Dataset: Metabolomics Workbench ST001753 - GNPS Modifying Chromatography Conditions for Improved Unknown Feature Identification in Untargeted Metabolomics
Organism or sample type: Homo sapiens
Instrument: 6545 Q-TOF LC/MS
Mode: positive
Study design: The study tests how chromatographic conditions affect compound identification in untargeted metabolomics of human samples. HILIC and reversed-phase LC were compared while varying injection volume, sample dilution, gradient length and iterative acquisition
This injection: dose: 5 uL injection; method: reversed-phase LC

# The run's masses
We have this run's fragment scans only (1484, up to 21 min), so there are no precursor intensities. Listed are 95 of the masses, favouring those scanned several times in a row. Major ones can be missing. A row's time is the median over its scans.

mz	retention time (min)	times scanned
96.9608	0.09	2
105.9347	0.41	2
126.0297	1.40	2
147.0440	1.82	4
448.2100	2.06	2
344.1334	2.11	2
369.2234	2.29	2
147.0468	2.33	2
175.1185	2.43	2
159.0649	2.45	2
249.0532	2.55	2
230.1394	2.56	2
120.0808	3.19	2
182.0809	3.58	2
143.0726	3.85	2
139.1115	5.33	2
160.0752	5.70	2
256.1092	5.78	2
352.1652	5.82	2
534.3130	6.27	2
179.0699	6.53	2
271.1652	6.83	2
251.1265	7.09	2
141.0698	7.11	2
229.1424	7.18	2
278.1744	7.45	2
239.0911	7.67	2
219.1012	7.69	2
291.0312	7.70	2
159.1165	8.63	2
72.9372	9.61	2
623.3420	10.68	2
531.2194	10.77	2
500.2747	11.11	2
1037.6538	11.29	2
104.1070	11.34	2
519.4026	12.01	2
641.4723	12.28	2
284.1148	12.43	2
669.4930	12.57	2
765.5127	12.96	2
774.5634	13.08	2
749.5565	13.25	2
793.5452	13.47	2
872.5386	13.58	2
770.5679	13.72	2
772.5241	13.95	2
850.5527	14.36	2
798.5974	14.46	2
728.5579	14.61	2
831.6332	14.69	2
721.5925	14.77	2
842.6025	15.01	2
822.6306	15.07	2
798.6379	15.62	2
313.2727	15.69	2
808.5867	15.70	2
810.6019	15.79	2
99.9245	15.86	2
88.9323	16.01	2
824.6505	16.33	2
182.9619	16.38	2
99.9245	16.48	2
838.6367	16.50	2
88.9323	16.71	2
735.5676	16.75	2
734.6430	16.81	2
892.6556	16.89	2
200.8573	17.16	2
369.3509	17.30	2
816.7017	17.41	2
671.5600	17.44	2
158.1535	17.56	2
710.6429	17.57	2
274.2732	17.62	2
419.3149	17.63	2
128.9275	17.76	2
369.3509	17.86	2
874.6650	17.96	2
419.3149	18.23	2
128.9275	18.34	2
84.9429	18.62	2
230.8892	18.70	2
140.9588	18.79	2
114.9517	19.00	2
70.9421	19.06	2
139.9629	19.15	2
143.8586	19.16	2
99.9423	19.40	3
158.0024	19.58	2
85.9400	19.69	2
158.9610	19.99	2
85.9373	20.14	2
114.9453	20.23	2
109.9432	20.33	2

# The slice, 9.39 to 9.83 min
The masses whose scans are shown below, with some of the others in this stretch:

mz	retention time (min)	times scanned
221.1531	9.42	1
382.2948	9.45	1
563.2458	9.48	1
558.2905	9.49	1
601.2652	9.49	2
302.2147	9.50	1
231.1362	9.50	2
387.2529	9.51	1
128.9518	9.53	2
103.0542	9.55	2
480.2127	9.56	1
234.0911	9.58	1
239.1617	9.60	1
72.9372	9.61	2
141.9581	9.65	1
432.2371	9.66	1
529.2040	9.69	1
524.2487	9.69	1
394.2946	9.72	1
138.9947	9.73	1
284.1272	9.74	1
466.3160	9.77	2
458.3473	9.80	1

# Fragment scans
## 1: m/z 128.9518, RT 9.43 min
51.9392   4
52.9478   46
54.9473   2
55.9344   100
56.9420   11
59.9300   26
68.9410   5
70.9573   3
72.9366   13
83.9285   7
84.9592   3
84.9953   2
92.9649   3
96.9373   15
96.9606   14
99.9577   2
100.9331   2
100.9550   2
Likely inorganic or metal-containing ion. Confidence 0.80.

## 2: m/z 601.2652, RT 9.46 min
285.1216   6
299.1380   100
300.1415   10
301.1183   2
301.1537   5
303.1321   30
Composition C33H37N4O7+; not identified further. Confidence 0.95. Likely class: Tetrapyrroles and derivatives.

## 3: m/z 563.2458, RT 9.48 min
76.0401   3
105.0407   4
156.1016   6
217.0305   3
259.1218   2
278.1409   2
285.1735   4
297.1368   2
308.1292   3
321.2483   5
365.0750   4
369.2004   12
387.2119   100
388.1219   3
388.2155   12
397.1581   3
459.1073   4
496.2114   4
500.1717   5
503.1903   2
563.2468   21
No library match. No formula scored well. Mass differences fit C6H8O6 to 387.2119. Low-mass fragments fit 156.1016 C8H14NO2+.

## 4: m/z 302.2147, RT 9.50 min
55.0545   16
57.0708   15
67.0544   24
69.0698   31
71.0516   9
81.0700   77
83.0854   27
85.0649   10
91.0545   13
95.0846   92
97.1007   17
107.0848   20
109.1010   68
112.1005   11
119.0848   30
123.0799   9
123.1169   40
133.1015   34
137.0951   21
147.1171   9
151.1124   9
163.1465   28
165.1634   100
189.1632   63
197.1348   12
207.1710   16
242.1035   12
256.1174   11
Best ion formula, uncertain: C16H32NO2S+. Confidence 0.81.

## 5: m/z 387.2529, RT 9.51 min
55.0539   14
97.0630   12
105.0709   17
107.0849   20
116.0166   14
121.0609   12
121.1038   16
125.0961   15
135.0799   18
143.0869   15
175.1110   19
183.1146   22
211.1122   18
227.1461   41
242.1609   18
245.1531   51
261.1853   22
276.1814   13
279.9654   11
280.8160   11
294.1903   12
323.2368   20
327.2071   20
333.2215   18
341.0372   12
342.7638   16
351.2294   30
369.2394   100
Composition C24H35O4+; not identified further.

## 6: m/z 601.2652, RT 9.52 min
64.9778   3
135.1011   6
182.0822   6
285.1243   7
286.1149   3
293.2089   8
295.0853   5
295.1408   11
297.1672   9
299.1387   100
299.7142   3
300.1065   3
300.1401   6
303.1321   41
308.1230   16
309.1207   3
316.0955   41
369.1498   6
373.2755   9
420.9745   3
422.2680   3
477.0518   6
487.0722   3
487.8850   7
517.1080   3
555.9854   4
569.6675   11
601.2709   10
Best ion formula, uncertain: C33H37N4O7+. Confidence 0.85. Likely class: Tetrapyrroles and derivatives.

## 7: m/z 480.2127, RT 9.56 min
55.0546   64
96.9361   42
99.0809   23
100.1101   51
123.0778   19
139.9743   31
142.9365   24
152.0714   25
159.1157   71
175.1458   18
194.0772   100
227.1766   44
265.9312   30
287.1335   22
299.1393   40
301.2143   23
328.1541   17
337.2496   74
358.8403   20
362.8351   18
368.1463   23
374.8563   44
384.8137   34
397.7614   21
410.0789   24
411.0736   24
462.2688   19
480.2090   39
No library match. No formula scored well. Low-mass fragments fit 159.1157 C12H15+, 99.0809 C6H11O+, 55.0546 C4H7+.

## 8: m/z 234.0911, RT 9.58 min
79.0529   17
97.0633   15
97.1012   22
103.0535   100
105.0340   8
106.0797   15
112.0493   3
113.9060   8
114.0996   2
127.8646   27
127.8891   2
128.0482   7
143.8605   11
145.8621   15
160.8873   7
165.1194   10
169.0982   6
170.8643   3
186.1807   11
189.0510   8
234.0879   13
Best ion formula, uncertain: C16H12NO+.

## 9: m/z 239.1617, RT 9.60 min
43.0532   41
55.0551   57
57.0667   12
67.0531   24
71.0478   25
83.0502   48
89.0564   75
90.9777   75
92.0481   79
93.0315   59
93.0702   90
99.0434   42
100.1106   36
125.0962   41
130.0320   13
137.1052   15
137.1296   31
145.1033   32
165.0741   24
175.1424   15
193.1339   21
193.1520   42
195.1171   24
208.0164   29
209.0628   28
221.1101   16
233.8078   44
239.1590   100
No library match. No formula scored well.

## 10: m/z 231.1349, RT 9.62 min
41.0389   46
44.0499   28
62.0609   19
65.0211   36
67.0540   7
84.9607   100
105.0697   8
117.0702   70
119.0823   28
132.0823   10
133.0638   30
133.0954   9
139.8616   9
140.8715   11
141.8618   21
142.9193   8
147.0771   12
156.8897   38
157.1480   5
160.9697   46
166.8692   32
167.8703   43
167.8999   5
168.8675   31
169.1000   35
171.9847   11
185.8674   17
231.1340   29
Composition C13H20NaO2+; not identified further. Another ion of the same compound would help confirm this. Much of the strong signal is not assigned to this ion.

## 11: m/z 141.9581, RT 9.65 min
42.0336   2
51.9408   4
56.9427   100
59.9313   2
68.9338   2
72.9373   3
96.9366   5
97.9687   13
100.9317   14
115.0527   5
Likely inorganic or metal-containing ion. Confidence 0.80.

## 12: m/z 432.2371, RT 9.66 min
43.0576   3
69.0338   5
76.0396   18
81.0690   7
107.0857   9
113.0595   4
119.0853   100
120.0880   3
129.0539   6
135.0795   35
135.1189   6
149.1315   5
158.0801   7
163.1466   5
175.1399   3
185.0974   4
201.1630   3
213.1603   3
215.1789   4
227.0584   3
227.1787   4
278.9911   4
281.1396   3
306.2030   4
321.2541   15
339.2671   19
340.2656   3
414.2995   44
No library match. No formula scored well. Low-mass fragments fit 119.0853 C9H11+, 107.0857 C8H11+, 81.0690 C6H9+, 76.0396 C2H6NO2+, 69.0338 C4H5O+.

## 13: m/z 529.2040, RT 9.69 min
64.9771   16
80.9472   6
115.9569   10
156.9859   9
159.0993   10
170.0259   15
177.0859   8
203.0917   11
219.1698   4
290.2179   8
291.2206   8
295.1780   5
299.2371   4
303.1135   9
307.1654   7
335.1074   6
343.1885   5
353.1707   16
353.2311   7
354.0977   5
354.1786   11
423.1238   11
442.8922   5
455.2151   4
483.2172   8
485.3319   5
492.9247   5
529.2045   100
Best ion formula, uncertain: C26H34NaO10+. Another ion of the same compound would help confirm this.

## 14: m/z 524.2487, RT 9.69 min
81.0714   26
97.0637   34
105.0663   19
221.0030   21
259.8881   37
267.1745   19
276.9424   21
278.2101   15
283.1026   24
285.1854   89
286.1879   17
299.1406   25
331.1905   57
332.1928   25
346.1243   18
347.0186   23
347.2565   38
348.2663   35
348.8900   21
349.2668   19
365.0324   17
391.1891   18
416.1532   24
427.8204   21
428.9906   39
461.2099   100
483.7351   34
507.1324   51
Best ion formula, uncertain: C26H38NO10+.

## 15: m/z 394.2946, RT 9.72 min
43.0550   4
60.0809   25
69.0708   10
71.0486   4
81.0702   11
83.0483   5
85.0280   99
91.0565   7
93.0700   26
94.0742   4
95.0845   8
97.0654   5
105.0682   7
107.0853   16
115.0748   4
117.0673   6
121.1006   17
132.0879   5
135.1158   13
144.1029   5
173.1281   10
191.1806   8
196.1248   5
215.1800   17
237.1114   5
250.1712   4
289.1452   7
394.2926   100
Composition C23H40NO4+; not identified further. Confidence 1.00. Likely class: Fatty Acyls.

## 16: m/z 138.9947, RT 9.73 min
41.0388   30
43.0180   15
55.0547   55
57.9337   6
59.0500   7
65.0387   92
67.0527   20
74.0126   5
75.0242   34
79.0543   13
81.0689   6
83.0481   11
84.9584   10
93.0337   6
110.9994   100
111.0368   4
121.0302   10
Best ion formula, uncertain: C7H4ClO+. Possibly formed in the source. Much of the strong signal is not assigned to this ion.

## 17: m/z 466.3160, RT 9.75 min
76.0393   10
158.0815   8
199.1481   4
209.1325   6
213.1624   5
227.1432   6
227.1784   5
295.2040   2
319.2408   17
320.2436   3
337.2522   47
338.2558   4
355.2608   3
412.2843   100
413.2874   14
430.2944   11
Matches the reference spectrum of glycocholic acid. Formula C26H43NO6, ion [M+H]+, structure CC(CCC(=O)NCC(=O)O)C1CCC2C3C(O)CC4CC(O)CCC4(C)C3CC(O)C12C. Class: Steroids and steroid derivatives.

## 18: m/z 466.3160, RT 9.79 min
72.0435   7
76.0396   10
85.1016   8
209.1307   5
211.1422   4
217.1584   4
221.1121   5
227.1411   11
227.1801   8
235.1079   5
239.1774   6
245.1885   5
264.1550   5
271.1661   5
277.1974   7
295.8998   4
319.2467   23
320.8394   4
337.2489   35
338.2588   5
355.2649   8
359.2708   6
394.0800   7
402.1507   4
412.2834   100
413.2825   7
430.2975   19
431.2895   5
[M+H]+ of C26H43NO6; a weak lead is glycocholic acid, CC(CCC(=O)NCC(=O)O)C1CCC2C3C(O)CC4CC(O)CCC4(C)C3CC(O)C12C or something close to it. The call may need more than this one scan. Confidence 0.52.

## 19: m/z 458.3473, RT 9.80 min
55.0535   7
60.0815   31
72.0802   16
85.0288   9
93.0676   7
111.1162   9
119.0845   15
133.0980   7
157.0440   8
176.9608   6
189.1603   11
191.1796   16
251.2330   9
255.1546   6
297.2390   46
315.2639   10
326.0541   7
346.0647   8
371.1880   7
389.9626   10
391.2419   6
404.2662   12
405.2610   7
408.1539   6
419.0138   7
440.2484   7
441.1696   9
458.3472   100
Best ion formula, uncertain: C25H48NO6+.

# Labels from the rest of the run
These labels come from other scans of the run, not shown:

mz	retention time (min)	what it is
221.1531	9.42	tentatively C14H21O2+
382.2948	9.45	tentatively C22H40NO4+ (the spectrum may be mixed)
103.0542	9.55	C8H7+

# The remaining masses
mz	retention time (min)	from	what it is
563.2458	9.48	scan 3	unknown
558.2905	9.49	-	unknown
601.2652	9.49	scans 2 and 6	C33H37N4O7+
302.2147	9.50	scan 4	tentatively C16H32NO2S+
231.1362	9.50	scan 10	probably C13H20NaO2+ (the spectrum may be mixed)
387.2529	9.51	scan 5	probably C24H35O4+
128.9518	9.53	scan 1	probably an inorganic or metal-containing ion
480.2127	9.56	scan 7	unknown
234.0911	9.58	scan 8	tentatively C16H12NO+
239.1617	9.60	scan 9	unknown
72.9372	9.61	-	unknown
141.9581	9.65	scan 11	probably an inorganic or metal-containing ion
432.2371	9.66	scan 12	unknown
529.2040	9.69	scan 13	tentatively C26H34NaO10+
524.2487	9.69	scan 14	tentatively C26H38NO10+
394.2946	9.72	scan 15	C23H40NO4+
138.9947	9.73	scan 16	tentatively C7H4ClO+ (the spectrum may be mixed)
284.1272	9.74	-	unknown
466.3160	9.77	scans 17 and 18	putatively glycocholic acid, C26H43NO6 [M+H]+
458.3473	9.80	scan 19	tentatively C25H48NO6+